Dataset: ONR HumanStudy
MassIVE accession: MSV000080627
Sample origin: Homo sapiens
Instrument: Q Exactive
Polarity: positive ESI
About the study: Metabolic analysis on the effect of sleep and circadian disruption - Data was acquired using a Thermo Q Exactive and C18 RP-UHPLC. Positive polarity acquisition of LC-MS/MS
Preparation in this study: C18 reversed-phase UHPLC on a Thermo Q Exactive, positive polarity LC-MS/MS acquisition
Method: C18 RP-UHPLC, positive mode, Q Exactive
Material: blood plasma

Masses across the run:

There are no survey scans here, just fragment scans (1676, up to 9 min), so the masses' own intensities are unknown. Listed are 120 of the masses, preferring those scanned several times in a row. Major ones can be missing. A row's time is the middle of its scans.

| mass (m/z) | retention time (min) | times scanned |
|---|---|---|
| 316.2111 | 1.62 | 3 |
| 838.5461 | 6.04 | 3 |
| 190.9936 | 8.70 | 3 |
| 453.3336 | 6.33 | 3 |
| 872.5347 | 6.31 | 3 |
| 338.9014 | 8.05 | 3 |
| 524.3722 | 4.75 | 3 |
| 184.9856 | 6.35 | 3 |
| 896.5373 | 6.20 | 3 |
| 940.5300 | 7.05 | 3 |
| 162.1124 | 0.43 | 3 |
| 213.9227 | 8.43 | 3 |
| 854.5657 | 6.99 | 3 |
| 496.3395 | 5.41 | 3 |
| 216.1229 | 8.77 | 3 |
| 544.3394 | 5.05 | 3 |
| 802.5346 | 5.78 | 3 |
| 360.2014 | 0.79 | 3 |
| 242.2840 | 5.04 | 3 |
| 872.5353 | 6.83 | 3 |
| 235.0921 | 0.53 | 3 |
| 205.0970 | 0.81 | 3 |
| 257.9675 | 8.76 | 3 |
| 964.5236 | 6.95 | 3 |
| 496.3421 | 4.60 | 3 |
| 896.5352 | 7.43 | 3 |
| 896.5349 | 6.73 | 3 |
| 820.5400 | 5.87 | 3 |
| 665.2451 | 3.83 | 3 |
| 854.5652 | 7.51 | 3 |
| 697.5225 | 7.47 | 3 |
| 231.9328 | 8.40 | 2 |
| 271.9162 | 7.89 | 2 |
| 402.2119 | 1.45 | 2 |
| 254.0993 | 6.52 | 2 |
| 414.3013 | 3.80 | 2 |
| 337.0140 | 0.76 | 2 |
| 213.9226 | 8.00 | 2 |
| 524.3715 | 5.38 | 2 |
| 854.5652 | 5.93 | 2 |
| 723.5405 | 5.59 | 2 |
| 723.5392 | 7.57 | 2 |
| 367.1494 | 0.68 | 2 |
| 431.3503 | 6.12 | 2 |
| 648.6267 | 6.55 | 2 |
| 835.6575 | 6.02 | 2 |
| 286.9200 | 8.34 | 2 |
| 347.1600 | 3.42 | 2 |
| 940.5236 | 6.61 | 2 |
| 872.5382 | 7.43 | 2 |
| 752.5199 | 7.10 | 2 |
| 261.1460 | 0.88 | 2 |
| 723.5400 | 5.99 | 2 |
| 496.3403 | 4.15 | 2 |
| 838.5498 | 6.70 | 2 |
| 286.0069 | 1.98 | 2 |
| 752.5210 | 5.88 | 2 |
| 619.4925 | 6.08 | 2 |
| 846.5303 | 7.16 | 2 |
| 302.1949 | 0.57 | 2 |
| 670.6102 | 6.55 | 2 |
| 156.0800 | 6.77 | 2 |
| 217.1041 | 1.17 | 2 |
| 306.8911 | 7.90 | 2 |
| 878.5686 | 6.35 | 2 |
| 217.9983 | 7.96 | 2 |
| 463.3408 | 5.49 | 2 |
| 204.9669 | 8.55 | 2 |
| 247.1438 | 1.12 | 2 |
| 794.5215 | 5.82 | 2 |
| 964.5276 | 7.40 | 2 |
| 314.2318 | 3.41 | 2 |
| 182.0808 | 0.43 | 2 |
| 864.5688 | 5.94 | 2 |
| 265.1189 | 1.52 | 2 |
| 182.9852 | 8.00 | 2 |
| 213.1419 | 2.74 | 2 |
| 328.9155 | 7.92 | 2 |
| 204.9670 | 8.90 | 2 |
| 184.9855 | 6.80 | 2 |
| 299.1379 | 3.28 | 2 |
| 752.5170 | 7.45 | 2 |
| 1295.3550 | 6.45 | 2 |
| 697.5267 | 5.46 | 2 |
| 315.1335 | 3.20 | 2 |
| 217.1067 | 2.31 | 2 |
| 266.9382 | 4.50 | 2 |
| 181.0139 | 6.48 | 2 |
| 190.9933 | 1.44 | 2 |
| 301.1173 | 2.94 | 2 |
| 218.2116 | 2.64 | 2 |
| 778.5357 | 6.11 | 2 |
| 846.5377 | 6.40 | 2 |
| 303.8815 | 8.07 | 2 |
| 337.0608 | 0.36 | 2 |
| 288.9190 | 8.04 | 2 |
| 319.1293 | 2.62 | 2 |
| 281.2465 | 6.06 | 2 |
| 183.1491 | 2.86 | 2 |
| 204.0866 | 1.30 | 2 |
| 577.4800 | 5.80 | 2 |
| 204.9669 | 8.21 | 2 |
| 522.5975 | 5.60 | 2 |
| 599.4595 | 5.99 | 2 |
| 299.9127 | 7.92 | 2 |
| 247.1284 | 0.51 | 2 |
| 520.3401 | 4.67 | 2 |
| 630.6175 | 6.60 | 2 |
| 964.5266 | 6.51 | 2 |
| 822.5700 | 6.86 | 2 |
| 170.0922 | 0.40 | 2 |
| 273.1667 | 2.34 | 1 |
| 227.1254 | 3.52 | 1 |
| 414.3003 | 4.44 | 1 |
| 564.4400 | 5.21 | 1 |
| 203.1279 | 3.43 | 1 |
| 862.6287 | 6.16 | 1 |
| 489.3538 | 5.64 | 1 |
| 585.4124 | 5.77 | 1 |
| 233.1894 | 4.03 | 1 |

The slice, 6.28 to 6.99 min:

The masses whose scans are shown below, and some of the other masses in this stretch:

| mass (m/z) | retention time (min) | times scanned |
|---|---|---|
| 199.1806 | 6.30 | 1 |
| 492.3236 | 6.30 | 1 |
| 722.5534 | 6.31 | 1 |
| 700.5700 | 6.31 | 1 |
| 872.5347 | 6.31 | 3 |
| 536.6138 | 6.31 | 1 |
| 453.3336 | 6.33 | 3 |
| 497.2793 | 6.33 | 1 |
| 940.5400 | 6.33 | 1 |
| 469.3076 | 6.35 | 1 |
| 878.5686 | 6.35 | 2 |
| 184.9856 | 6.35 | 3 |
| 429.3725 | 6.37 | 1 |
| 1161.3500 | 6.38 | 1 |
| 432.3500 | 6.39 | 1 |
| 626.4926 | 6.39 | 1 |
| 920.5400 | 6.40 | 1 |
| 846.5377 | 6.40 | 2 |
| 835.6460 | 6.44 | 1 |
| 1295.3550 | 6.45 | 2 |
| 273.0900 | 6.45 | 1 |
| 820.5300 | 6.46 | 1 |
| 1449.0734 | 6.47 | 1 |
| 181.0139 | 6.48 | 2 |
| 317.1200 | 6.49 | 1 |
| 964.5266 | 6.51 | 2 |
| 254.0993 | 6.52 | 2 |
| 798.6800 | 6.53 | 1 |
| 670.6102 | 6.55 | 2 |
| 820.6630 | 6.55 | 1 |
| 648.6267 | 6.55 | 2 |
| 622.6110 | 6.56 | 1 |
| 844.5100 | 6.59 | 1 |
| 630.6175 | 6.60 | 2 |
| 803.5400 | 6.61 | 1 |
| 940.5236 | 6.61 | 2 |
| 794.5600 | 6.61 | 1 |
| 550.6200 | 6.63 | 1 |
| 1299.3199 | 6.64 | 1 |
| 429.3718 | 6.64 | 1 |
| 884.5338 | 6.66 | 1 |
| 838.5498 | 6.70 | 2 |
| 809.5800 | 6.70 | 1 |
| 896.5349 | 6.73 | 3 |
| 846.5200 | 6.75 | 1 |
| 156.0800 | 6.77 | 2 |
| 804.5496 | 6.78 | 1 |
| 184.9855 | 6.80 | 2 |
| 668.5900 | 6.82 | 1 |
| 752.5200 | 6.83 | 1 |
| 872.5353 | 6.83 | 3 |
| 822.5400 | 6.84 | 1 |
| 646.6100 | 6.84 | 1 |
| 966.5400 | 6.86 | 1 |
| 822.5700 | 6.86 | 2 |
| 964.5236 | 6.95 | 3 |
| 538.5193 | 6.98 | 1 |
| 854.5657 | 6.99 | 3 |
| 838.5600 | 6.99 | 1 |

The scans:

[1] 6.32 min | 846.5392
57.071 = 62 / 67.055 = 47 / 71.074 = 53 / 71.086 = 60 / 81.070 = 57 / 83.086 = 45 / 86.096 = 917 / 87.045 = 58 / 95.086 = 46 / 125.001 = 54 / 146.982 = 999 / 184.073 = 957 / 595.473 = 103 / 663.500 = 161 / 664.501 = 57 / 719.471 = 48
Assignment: Low-mass fragments fit 87.045 C4H7O2+, 86.096 C5H12N+, 81.070 C6H9+, 71.086 C5H11+, 57.071 C4H9+.

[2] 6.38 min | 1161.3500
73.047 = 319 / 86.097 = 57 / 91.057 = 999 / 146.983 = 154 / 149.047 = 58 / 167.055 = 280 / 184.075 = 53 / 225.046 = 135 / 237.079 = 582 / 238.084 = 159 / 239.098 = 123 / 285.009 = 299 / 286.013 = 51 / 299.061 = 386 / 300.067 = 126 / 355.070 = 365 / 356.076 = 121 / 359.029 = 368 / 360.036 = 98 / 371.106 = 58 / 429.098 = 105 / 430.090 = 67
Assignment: Likely siloxane background ion. Estimated probability 0.95.

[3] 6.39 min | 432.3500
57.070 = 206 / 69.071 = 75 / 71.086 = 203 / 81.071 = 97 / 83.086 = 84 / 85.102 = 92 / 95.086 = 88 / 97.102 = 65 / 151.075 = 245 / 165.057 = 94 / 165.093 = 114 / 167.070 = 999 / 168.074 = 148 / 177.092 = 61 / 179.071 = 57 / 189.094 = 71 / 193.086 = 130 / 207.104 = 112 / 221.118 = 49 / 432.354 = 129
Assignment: Low-mass fragments fit 97.102 C7H13+, 95.086 C7H11+, 85.102 C6H13+, 83.086 C6H11+, 81.071 C6H9+, 71.086 C5H11+, 69.071 C5H9+, 57.070 C4H9+. Candidate ion formulas, none certain: C24H50NO3S+, score 0.45; C27H46NO3+, score 0.23.

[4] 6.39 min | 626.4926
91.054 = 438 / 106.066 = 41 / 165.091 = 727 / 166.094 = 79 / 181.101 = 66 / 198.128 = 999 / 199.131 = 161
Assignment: Ion formula probably C43H64NO2+. Estimated probability 0.63.
Fragment ions: m/z 91.054 C7H7+ | m/z 106.066 C7H8N+ | m/z 165.091 C10H13O2+ | m/z 181.101 C14H13+ | m/z 198.128 C14H16N+
Possible structures for C43H63NO2 [M+H]+ (probability): Cc1c(C)c2c(c(CN(Cc3ccccc3)Cc3ccccc3)c1O)CCC(C)(CCCC(C)CCCC(C)CCCC(C)C)O2 (in silico), p=0.20 | something else, p=0.80

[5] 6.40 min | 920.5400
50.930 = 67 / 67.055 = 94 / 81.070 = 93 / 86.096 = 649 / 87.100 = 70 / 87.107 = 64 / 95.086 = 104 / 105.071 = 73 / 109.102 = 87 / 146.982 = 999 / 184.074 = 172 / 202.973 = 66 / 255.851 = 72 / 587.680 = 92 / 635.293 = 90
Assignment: Low-mass fragments fit 109.102 C8H13+, 95.086 C7H11+, 86.096 C5H12N+, 81.070 C6H9+, 67.055 C5H7+.

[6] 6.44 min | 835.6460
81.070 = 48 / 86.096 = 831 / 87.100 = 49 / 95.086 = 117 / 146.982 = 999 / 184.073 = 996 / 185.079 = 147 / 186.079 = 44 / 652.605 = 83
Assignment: Low-mass fragments fit 95.086 C7H11+, 86.096 C5H12N+.

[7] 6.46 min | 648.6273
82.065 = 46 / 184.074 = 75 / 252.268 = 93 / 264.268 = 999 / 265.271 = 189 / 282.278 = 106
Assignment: Level 3: Cer 18:1;O2/24:1 | C42H81NO3 | [M+H]+.
Fragment ions: m/z 82.065 C5H8N+ | m/z 252.268 C17H34N+ | m/z 264.268 C18H34N+ | m/z 282.278 C18H36NO+

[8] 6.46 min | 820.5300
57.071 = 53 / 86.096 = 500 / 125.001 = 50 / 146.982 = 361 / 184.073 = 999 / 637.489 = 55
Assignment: Low-mass fragments fit 86.096 C5H12N+, 57.071 C4H9+.

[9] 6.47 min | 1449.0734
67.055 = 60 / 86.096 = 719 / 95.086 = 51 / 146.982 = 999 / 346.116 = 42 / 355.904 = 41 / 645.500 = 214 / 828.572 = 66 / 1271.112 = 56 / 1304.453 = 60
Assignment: Low-mass fragments fit 95.086 C7H11+, 86.096 C5H12N+, 67.055 C5H7+.

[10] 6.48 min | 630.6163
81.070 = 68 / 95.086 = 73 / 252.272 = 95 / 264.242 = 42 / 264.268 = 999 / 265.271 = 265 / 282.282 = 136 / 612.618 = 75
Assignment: Appears at about the same time as scan 7, and together they fit one molecule, C42H81NO3, as [M+H]+ there and [M+H-H2O]+ here. Fragments are those of a ceramide. Mass fits Cer 18:1;O2/24:1, C42H81NO3, as [M+H-H2O]+. Double-bond positions are not determined.
Fragment ions: m/z 81.070 C6H9+ | m/z 95.086 C7H11+ | m/z 264.268 C18H34N+

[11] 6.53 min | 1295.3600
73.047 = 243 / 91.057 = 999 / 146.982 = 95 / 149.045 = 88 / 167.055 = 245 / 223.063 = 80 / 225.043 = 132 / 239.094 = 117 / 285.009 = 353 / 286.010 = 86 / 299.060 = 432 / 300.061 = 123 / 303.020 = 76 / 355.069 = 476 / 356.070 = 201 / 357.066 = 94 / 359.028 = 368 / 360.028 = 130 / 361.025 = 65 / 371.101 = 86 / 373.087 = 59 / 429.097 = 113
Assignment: Likely siloxane background ion. Estimated probability 0.95.

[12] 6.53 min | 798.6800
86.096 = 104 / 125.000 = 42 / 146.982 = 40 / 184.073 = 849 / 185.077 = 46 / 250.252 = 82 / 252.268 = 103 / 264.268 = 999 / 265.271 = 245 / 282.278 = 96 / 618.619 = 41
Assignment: The fragments point to hexosylceramide: HexCer 18:1;O2/23:0, C47H91NO8, [M+H]+.
Fragment ions: m/z 250.252 C17H32N+ | m/z 252.268 C17H34N+ | m/z 264.268 C18H34N+ | m/z 282.278 C18H36NO+ | m/z 618.619 C41H80NO2+

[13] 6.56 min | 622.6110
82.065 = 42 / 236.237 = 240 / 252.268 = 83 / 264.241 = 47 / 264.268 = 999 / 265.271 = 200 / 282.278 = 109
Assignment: Fragments are those of a ceramide. Mass fits Cer 18:1;O2/22:0, C40H79NO3, as [M+H]+.
Fragment ions: m/z 82.065 C5H8N+ | m/z 236.237 C16H30N+ | m/z 252.268 C17H34N+ | m/z 264.268 C18H34N+ | m/z 282.278 C18H36NO+

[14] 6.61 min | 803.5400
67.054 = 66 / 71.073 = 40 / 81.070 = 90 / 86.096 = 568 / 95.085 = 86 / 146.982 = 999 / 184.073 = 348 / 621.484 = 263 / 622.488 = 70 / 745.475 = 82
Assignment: Probably PC 36:5, C44H78NO8P, as [M+Na]+. What was isolated is the M+1 isotope of that ion. Estimated probability 0.74.

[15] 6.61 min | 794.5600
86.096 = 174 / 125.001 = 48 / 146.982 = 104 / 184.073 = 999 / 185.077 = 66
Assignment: Ion formula probably C43H82NNaO8P+. Another ion of the same compound would help confirm this. Estimated probability 0.77.
Fragment ions: m/z 86.096 C5H12N+ | m/z 146.982 C2H5NaO4P+

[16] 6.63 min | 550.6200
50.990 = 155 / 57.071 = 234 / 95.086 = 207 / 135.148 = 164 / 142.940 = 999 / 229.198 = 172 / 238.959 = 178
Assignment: Low-mass fragments fit 95.086 C7H11+, 57.071 C4H9+.

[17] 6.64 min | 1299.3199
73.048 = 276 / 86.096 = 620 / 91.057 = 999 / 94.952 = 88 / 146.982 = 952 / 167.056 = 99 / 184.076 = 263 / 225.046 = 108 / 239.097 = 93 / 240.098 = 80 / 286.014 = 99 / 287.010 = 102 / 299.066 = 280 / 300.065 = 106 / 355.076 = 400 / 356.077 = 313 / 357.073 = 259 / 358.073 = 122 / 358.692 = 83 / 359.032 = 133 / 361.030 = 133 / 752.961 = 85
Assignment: Low-mass fragments fit 86.096 C5H12N+.

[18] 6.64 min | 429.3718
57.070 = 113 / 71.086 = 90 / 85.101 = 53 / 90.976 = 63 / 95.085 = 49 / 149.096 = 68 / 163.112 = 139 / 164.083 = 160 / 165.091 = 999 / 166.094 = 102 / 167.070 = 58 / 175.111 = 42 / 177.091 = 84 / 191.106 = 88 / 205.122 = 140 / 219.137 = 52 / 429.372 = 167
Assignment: Composition C29H49O2+; not identified further. Estimated probability 0.98. Likely class: Prenol lipids.
Fragment ions: m/z 57.070 C4H9+ | m/z 71.086 C5H11+ | m/z 85.101 C6H13+ | m/z 95.085 C7H11+ | m/z 149.096 C10H13O+ | m/z 163.112 C11H15O+ | m/z 164.083 C10H12O2+• | m/z 165.091 C10H13O2+ | m/z 175.111 C12H15O+ | m/z 177.091 C11H13O2+ | m/z 191.106 C12H15O2+ | m/z 205.122 C13H17O2+ | m/z 219.137 C14H19O2+ | m/z 429.372 C29H49O2+ (precursor)
Possible structures for C29H48O2 [M+H]+ (probability): Cc1c(C)c2c(c(C)c1O)CCC(C)(C=CCC(C)CCCC(C)CCCC(C)C)O2, p=0.26 | something else, p=0.74

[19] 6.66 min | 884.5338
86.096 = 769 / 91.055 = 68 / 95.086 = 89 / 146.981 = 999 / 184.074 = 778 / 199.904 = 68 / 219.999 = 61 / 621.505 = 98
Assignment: Low-mass fragments fit 95.086 C7H11+, 91.055 C7H7+, 86.096 C5H12N+.

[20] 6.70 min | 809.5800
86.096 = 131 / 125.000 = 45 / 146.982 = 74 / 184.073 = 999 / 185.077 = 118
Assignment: Ion formula probably C44H84NNaO8P+. What was isolated is the M+1 isotope of that ion. Estimated probability 0.53.

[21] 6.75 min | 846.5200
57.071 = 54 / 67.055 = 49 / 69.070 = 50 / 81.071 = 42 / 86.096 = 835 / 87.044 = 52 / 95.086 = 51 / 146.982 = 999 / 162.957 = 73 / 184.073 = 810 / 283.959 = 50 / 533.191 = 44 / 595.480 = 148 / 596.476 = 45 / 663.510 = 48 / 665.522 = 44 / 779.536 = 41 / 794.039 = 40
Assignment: Low-mass fragments fit 95.086 C7H11+, 87.044 C4H7O2+, 86.096 C5H12N+, 57.071 C4H9+.

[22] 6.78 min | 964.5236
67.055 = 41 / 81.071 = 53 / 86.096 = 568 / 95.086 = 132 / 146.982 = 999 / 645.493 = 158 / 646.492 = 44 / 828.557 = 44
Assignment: Low-mass fragments fit 95.086 C7H11+, 86.096 C5H12N+, 81.071 C6H9+.

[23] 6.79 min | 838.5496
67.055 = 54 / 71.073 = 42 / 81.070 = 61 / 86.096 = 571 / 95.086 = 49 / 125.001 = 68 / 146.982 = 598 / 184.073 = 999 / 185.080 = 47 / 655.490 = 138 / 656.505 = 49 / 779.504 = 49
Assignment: Ion formula probably C44H82NNaO10P+. Another ion of the same compound would help confirm this. Estimated probability 0.67.
Fragment ions: m/z 67.055 C5H7+ | m/z 81.070 C6H9+ | m/z 86.096 C5H12N+ | m/z 95.086 C7H11+ | m/z 146.982 C2H5NaO4P+

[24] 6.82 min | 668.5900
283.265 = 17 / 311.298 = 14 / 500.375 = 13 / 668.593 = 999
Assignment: Composition C42H79NNaO3+; not identified further. Another ion of the same compound would help confirm this.

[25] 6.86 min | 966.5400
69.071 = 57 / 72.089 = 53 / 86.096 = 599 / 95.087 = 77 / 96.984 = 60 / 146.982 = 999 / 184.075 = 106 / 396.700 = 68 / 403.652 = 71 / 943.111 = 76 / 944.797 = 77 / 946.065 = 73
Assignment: Low-mass fragments fit 95.087 C7H11+, 86.096 C5H12N+, 69.071 C5H9+.

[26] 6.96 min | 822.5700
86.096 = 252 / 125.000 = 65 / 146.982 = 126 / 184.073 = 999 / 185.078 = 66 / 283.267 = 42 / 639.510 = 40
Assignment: Ion C46H81NO9P+, likely [M+H]+ of C46H80NO9P; structure open. Estimated probability 0.89. Likely class: Glycerophospholipids.
Fragment ions: m/z 86.096 C5H12N+ | m/z 125.000 C2H6O4P+ | m/z 184.073 C5H15NO4P+

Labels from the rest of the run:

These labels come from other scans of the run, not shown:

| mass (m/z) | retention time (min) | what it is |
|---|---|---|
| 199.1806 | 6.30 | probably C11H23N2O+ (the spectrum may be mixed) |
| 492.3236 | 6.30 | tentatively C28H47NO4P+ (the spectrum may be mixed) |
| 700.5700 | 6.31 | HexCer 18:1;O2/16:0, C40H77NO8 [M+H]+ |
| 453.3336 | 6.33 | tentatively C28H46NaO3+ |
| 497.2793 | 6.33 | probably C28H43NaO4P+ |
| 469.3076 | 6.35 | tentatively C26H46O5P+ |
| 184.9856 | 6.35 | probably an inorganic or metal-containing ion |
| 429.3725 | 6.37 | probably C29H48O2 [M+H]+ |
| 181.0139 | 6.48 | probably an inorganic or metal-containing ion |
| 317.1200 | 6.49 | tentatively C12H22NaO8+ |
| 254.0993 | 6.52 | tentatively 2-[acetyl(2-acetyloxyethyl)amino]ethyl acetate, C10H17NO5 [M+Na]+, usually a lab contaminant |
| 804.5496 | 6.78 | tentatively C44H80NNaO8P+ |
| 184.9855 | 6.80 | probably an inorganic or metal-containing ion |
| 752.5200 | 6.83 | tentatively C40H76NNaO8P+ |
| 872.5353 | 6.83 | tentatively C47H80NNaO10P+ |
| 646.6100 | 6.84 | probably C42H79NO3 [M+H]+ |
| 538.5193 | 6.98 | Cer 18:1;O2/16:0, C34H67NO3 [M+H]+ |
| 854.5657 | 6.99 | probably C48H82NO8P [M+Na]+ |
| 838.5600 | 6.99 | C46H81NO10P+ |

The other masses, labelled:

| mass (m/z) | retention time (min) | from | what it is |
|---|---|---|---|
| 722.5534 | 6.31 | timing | probably [M+Na]+ of the molecule that gives 700.5700 (HexCer 18:1;O2/16:0) |
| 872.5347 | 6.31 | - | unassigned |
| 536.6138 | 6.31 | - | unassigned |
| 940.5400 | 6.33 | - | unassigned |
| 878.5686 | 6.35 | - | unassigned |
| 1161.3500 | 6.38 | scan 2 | probably a siloxane background ion |
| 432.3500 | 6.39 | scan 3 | unassigned |
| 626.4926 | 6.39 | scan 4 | tentatively C43H64NO2+ |
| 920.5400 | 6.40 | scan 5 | unassigned |
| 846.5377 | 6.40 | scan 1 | unassigned |
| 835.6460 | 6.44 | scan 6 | unassigned |
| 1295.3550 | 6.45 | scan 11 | probably a siloxane background ion |
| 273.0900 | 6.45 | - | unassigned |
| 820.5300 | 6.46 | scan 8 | unassigned |
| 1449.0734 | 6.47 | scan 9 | unassigned |
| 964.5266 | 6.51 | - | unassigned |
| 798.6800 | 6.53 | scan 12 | HexCer 18:1;O2/23:0, C47H91NO8 [M+H]+ |
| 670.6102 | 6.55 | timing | probably [M+Na]+ of the molecule that gives 648.6267 (Cer 18:1;O2/24:1) |
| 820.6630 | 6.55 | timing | probably [M+Na]+ of the molecule that gives 798.6800 (HexCer 18:1;O2/23:0) |
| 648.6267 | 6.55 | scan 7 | Cer 18:1;O2/24:1, C42H81NO3 [M+H]+ |
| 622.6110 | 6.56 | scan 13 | Cer 18:1;O2/22:0, C40H79NO3 [M+H]+ |
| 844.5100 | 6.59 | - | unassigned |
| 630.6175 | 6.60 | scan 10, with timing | probably [M+H-H2O]+ of the molecule that gives 648.6267 (Cer 18:1;O2/24:1) |
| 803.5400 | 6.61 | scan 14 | perhaps an isotope peak of C44H78NNaO8P+ |
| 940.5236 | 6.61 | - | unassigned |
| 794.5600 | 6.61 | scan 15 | tentatively C43H82NNaO8P+ |
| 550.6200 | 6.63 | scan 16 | unassigned |
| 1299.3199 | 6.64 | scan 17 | unassigned |
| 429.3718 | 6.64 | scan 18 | C29H49O2+ |
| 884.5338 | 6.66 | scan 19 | unassigned |
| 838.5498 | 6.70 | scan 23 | tentatively C44H82NNaO10P+ |
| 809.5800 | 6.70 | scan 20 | perhaps an isotope peak of C44H84NNaO8P+ |
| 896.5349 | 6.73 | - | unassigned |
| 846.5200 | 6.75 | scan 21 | unassigned |
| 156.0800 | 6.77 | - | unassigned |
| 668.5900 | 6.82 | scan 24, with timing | probably [M+Na]+ of the molecule that gives 646.6100 (C42H79NO3) |
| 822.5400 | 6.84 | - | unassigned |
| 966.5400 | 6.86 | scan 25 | unassigned |
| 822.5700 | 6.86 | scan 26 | probably C46H80NO9P [M+H]+ |
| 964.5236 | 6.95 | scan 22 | unassigned |

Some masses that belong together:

- At 6.31 min, 2 masses probably come from one molecule, HexCer 18:1;O2/16:0 (C40H77NO8): 700.5700 [M+H]+ and 722.5534 [M+Na]+.
- At 6.53 min, 2 masses probably come from one molecule, HexCer 18:1;O2/23:0 (C47H91NO8): 798.6800 [M+H]+ and 820.6630 [M+Na]+.
- At 6.55 min, 3 masses probably come from one molecule, Cer 18:1;O2/24:1 (C42H81NO3): 648.6267 [M+H]+, 670.6102 [M+Na]+ and 630.6175 [M+H-H2O]+.
- At 6.84 min, 2 masses probably come from one molecule, C42H79NO3: 646.6100 [M+H]+ and 668.5900 [M+Na]+.